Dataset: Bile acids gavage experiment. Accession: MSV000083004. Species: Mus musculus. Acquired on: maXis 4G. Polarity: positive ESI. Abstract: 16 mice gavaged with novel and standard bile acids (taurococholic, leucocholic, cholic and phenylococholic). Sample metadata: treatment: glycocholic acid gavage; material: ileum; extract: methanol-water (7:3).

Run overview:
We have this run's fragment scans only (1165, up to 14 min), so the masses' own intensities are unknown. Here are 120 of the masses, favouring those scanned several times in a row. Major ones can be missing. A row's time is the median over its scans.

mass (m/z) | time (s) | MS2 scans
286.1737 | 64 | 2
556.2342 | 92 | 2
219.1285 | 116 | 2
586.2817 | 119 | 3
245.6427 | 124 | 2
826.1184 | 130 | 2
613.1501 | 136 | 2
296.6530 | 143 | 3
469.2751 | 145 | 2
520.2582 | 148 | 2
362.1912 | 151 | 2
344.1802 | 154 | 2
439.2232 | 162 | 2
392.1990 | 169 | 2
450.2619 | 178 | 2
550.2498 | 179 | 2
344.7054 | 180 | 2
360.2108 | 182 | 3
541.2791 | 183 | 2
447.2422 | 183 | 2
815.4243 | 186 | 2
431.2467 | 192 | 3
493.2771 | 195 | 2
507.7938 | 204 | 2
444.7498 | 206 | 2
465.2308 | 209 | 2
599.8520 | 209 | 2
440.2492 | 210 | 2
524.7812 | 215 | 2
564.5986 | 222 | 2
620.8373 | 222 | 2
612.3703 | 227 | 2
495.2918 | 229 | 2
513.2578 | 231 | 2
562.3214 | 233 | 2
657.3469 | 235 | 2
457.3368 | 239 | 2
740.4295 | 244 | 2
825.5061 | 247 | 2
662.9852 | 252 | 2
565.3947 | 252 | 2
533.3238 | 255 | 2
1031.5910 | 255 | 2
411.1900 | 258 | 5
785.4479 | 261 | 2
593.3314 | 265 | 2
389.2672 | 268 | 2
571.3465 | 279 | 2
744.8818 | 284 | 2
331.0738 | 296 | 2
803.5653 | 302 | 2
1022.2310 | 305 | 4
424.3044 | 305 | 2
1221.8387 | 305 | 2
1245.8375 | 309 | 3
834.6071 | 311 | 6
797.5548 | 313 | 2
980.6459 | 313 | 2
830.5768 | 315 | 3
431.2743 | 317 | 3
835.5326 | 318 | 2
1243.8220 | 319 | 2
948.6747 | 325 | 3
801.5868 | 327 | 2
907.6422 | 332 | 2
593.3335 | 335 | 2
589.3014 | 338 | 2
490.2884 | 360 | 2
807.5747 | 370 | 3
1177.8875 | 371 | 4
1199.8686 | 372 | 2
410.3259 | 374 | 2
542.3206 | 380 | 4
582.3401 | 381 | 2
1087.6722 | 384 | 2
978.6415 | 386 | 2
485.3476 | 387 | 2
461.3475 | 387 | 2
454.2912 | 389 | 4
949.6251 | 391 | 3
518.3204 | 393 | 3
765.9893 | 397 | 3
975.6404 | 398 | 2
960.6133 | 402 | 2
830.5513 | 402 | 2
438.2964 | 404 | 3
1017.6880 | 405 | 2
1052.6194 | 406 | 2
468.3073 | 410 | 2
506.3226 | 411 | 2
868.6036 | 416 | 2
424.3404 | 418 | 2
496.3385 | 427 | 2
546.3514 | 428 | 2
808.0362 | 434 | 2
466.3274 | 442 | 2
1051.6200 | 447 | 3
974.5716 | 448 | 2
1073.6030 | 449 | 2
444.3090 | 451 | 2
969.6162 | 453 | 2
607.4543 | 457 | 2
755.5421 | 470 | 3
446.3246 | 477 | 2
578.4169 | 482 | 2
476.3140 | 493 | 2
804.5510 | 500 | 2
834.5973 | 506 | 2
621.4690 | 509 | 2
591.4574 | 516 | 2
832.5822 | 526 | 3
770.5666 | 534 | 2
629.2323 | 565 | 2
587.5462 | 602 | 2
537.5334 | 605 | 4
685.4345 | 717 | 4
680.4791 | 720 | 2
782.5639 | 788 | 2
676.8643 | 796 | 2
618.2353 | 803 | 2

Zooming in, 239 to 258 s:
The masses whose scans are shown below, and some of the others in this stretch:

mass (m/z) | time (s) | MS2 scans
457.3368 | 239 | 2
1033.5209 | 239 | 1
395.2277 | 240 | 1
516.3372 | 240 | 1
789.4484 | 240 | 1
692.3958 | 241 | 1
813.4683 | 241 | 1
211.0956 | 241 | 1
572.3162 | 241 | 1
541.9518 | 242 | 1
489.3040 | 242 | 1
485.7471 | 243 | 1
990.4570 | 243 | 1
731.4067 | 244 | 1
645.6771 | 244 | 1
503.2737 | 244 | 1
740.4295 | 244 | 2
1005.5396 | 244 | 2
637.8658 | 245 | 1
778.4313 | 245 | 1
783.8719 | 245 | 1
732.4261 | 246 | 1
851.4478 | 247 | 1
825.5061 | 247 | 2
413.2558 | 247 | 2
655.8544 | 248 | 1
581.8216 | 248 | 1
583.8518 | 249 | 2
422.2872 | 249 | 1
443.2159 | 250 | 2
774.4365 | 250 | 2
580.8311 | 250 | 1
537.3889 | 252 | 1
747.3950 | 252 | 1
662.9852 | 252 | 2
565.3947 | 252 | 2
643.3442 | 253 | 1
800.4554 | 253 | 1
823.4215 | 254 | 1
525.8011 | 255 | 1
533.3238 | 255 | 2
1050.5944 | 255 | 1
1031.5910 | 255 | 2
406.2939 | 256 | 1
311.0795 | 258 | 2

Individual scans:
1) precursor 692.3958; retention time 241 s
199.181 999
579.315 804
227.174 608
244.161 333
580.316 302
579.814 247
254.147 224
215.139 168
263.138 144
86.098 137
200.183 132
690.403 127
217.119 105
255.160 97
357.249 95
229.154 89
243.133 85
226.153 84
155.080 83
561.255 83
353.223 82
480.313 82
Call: No confident formula. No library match.

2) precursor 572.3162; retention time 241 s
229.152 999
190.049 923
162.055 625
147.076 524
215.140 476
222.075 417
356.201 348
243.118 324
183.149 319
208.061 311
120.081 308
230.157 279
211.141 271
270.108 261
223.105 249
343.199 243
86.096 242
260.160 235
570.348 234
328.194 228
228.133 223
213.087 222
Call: Low-mass fragments fit 147.076 C5H11N2O3+, 120.081 C8H10N+, 86.096 C5H12N+. No confident formula. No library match.

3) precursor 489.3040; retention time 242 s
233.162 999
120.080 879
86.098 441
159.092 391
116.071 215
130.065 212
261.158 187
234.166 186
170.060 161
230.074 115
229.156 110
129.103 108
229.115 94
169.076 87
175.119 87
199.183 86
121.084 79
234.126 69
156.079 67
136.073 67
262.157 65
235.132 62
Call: Ion C26H41N4O5+, likely [M+H]+ of C26H40N4O5; structure open. Estimated probability 0.90. Class: Polypeptides. A better scan would help confirm this.
Peak formulas, by exact mass: 116.071 = C5H10NO2+; 120.080 = C8H10N+; 130.065 = C9H8N+; 159.092 = C10H11N2+; 169.076 = C11H9N2+; 170.060 = C11H8NO+; 175.119 = C6H15N4O2+; 229.156 = C14H19N3+•; 234.126 = C17H16N+; 235.132 = C14H19O3+; 261.158 = C15H21N2O2+

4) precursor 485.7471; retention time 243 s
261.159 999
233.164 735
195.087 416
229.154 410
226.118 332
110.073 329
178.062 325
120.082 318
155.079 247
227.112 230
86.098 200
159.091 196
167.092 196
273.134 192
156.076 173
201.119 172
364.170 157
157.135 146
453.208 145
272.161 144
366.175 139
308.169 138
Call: Low-mass fragments fit 159.091 C10H11N2+. No confident formula. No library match.

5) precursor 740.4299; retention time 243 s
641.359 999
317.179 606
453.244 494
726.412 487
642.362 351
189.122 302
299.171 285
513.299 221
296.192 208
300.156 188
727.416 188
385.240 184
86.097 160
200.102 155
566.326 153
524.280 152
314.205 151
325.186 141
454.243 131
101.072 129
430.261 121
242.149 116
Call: Low-mass fragments fit 101.072 C4H9N2O+, 86.097 C5H12N+. No confident formula. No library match.

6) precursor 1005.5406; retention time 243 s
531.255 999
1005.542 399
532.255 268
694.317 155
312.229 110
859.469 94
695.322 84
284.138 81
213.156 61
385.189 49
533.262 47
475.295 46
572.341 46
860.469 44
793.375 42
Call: Ion formula probably C50H73N10O12+. Some main peaks are unassigned, so the spectrum may be mixed.

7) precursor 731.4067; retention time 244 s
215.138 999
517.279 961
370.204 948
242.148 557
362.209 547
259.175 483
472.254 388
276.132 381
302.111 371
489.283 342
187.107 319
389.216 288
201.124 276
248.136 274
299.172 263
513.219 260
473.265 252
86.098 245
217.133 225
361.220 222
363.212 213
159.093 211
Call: Ion C35H55N8O9+, likely [M+H]+ of C35H54N8O9; structure open. Estimated probability 0.75.
Peak formulas, by exact mass: 201.124 = C9H17N2O3+; 215.138 = C10H19N2O3+; 217.133 = C13H17N2O+; 248.136 = C8H18N5O4+; 513.219 = C23H29N8O6+

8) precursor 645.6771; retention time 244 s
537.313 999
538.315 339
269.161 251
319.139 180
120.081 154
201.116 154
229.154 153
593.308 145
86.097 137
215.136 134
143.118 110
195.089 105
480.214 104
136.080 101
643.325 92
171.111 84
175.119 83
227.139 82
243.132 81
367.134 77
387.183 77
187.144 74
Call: Low-mass fragments fit 120.081 C8H10N+, 86.097 C5H12N+. No confident formula. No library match.

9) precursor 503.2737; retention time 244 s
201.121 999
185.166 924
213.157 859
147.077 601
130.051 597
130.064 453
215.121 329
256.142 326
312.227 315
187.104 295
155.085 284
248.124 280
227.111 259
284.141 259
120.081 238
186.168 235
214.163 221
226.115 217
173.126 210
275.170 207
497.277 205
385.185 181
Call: Low-mass fragments fit 155.085 C12H11+, 130.064 C9H8N+, 130.051 C5H8NO3+, 120.081 C8H10N+. No confident formula. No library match.

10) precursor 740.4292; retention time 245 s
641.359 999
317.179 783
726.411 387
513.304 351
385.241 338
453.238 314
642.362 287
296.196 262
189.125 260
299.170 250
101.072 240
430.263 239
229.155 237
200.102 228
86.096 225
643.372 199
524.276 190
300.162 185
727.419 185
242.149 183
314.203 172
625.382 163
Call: Low-mass fragments fit 101.072 C4H9N2O+, 86.096 C5H12N+. No confident formula. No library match.

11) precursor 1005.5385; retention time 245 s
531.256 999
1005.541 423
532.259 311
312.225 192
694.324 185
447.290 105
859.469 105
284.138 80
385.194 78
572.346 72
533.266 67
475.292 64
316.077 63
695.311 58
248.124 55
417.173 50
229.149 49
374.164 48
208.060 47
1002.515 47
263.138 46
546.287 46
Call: Ion formula probably C50H73N10O12+. Some main peaks are unassigned, so the spectrum may be mixed.

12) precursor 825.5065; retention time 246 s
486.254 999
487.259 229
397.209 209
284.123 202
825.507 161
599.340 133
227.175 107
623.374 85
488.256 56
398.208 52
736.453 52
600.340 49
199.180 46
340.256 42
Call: Ion formula probably C39H69N8O11+. Estimated probability 0.76.
Peak formulas, by exact mass: 199.180 = C11H23N2O+; 227.175 = C12H23N2O2+; 284.123 = C12H18N3O5+; 340.256 = C13H34N5O5+; 600.340 = C30H50NO11+; 736.453 = C37H62N5O10+ (C2H7N3O lost); 825.507 = C39H69N8O11+ (precursor)

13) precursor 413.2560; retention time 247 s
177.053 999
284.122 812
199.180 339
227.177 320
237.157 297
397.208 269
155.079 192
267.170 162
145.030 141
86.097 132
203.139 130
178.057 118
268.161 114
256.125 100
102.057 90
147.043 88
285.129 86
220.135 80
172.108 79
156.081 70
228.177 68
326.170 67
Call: Low-mass fragments fit 86.097 C5H12N+. No confident formula. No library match.

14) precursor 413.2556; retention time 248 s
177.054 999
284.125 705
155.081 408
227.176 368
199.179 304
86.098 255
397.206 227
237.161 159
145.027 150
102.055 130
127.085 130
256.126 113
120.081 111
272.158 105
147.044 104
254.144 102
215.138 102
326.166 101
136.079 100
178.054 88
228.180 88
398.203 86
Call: Low-mass fragments fit 120.081 C8H10N+, 102.055 C4H8NO2+. No confident formula. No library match.

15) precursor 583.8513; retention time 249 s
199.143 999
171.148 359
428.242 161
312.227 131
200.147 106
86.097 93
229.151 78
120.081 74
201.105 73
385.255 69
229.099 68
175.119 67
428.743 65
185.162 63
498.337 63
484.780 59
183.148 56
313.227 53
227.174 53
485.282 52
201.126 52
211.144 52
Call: Low-mass fragments fit 120.081 C8H10N+, 86.097 C5H12N+. No confident formula. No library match.

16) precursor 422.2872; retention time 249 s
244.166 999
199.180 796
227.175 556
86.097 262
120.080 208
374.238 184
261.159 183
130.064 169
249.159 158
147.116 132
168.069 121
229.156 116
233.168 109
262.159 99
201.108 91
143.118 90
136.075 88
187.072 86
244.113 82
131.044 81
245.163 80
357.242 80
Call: Low-mass fragments fit 147.116 C11H15+, 143.118 C7H15N2O+, 120.080 C8H10N+, 86.097 C5H12N+. No confident formula. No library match.

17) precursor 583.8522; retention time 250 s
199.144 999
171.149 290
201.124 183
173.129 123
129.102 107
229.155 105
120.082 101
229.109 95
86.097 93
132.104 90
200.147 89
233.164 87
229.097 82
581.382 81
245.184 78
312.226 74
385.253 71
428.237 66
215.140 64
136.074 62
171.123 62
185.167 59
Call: Low-mass fragments fit 171.123 C7H15N4O+, 86.097 C5H12N+. No confident formula. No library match.

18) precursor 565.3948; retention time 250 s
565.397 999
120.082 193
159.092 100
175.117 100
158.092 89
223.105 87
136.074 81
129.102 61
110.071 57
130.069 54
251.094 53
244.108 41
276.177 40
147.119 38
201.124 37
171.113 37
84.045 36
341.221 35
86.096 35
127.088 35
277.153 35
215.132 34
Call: Ion formula probably C30H53N4O6+. Estimated probability 0.86. Class: Steroids and steroid derivatives. A better scan would help confirm this.
Peak formulas, by exact mass: 84.045 = C4H6NO+; 86.096 = C5H12N+; 110.071 = C5H8N3+; 120.082 = C8H10N+; 129.102 = C6H13N2O+; 158.092 = C6H12N3O2+; 159.092 = C10H11N2+; 171.113 = C8H15N2O2+; 201.124 = C9H17N2O3+; 244.108 = C13H14N3O2+; 251.094 = C16H13NO2+•; 277.153 = C15H21N2O3+; 341.221 = C18H31NO5+•; 565.397 = C30H53N4O6+ (precursor)

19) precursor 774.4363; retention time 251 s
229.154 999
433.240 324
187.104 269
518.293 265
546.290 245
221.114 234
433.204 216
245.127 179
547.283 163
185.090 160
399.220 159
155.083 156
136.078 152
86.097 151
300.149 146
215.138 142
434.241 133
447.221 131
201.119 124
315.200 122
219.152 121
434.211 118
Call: Low-mass fragments fit 86.097 C5H12N+. No confident formula. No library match.

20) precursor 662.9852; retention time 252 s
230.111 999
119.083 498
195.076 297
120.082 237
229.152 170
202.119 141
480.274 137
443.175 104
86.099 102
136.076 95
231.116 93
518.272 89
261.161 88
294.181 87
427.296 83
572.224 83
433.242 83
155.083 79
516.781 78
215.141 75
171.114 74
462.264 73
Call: Low-mass fragments fit 136.076 C8H10NO+, 120.082 C8H10N+. No confident formula. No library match.

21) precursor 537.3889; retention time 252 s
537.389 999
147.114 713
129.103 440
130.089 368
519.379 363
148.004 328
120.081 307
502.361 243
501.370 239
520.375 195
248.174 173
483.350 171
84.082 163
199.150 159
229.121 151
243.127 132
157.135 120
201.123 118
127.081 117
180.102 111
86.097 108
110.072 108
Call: Ion formula C30H53N2O6+; adduct and structure open. Estimated probability 0.93. Class: Steroids and steroid derivatives.
Peak formulas, by exact mass: 84.082 = C5H10N+; 86.097 = C5H12N+; 120.081 = C8H10N+; 129.103 = C6H13N2O+; 180.102 = C10H14NO2+; 201.123 = C9H17N2O3+; 229.121 = C15H17O2+; 501.370 = C30H49N2O4+ (2 H2O lost); 519.379 = C30H51N2O5+ (H2O lost); 537.389 = C30H53N2O6+ (precursor)

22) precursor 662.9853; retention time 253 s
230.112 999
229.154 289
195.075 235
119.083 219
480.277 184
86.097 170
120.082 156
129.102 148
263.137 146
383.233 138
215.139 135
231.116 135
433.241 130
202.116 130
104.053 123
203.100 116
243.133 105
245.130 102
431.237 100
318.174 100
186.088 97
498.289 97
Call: Low-mass fragments fit 86.097 C5H12N+. No confident formula. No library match.

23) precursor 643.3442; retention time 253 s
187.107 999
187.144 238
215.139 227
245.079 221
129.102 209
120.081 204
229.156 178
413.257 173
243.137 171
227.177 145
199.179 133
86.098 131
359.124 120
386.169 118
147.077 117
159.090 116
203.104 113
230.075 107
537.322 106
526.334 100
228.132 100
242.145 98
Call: Low-mass fragments fit 120.081 C8H10N+. No confident formula. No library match.

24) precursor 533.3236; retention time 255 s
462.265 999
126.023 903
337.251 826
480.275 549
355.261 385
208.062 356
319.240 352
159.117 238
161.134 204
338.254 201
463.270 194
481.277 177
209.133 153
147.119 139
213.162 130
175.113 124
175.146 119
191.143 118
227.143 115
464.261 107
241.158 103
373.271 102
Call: Tentatively taurohyocholic acid, CC(CCC(=O)NCCS(=O)(=O)O)C1CCC2C3C(O)C(O)C4CC(O)CCC4(C)C3CCC12C (C26H45NO7S, [M+NH4]+). Estimated probability 0.67. Class: Steroids and steroid derivatives.
Peak formulas, by exact mass: 126.023 = C2H8NO3S+; 147.119 = C8H19S+; 159.117 = C12H15+; 175.113 = C12H15O+; 191.143 = C13H19O+; 208.062 = C10H10NO4+; 213.162 = C16H21+; 227.143 = C16H19O+; 241.158 = C17H21O+; 373.271 = C19H37N2O5+ (C7H12O2S lost); 462.265 = C26H40NO4S+; 464.261 = C26H40O5S+•; 480.275 = C26H42NO5S+ (2 H2O + NH3 lost)
Structure candidates for C26H45NO7S [M+NH4]+, most likely first: taurohyocholic acid, CC(CCC(=O)NCCS(=O)(=O)O)C1CCC2C3C(O)C(O)C4CC(O)CCC4(C)C3CCC12C 0.67; CC(CCC(=O)NCCS(=O)(=O)O)C1CCC2C3(O)CCC4CC(O)CCC4(C)C3CC(O)C12C 0.05; none of these 0.28

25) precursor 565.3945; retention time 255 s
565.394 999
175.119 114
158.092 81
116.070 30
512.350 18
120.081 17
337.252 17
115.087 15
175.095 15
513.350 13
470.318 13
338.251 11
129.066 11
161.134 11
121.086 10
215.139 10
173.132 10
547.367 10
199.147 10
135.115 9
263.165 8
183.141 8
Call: Ion C30H53N4O6+, likely [M+H]+ of C30H52N4O6; structure open. Estimated probability 0.71. Class: Steroids and steroid derivatives.
Peak formulas, by exact mass: 115.087 = C5H11N2O+; 116.070 = C5H10NO2+; 120.081 = C8H10N+; 121.086 = C5H13O3+; 129.066 = C5H9N2O2+; 158.092 = C6H12N3O2+; 173.132 = C13H17+; 175.119 = C6H15N4O2+; 215.139 = C10H19N2O3+; 263.165 = C16H23O3+; 512.350 = C30H46N3O4+ (2 H2O + NH3 lost); 565.394 = C30H53N4O6+ (precursor)

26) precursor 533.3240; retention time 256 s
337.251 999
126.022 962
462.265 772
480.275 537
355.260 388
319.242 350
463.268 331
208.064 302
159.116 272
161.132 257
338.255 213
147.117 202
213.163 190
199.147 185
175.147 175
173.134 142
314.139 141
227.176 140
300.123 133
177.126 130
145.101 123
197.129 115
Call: Tentatively taurohyocholic acid, CC(CCC(=O)NCCS(=O)(=O)O)C1CCC2C3C(O)C(O)C4CC(O)CCC4(C)C3CCC12C (C26H45NO7S, [M+NH4]+). Estimated probability 0.67. Class: Steroids and steroid derivatives.
Peak formulas, by exact mass: 126.022 = C2H8NO3S+; 145.101 = C11H13+; 147.117 = C11H15+; 159.116 = C12H15+; 161.132 = C12H17+; 175.147 = C13H19+; 197.129 = C10H17N2O2+; 199.147 = C15H19+; 208.064 = C7H14NO4S+; 213.163 = C16H21+; 227.176 = C12H23N2O2+; 355.260 = C19H35N2O4+ (C7H14O3S lost); 480.275 = C26H42NO5S+ (2 H2O + NH3 lost)
Structure candidates for C26H45NO7S [M+NH4]+, most likely first: taurohyocholic acid, CC(CCC(=O)NCCS(=O)(=O)O)C1CCC2C3C(O)C(O)C4CC(O)CCC4(C)C3CCC12C 0.67; CC(CCC(=O)NCCS(=O)(=O)O)C1CCC2C3(O)CCC4CC(O)CCC4(C)C3CC(O)C12C 0.05; none of these 0.28

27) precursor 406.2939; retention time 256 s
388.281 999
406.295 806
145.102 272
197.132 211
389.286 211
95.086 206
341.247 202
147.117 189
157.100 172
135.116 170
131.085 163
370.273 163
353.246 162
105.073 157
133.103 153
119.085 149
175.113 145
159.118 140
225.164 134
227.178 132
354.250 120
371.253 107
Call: Ion C24H40NO4+, likely [M+H]+ of C24H39NO4; structure open.

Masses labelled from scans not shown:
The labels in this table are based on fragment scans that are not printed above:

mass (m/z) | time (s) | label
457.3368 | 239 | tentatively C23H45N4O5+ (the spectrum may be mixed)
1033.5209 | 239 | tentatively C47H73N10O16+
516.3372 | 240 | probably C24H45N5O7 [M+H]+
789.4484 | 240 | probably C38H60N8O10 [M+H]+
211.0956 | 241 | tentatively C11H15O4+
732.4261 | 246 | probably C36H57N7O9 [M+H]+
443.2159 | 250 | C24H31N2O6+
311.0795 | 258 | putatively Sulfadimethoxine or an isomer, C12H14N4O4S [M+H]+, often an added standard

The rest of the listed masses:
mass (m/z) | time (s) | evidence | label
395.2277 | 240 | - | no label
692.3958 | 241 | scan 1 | no label
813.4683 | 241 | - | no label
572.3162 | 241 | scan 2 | no label
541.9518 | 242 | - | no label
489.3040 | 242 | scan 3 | probably C26H40N4O5 [M+H]+
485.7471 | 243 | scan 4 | no label
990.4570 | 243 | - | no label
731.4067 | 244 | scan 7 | probably C35H54N8O9 [M+H]+
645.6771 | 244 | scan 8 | no label
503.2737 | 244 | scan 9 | no label
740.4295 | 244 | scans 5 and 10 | no label
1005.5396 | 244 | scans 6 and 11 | tentatively C50H73N10O12+ (the spectrum may be mixed)
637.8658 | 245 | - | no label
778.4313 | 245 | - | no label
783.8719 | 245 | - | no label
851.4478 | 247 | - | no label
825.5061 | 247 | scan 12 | tentatively C39H69N8O11+
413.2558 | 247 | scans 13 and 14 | no label
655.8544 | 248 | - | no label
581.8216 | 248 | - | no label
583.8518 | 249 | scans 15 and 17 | no label
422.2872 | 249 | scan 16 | no label
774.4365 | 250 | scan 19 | no label
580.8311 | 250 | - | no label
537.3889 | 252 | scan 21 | C30H53N2O6+
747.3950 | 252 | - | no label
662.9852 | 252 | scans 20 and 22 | no label
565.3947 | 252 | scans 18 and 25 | probably C30H52N4O6 [M+H]+
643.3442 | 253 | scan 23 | no label
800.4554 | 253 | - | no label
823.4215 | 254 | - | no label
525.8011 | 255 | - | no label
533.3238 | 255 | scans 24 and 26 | tentatively taurohyocholic acid, C26H45NO7S [M+NH4]+
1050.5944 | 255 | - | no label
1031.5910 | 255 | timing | probably [2M+H]+ of the molecule that gives 533.3238 (tentatively taurohyocholic acid)
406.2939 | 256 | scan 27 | probably C24H39NO4 [M+H]+

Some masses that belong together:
- At 255 s, 2 masses probably come from one molecule, tentatively taurohyocholic acid (C26H45NO7S): 533.3238 [M+NH4]+ and 1031.5910 [2M+H]+.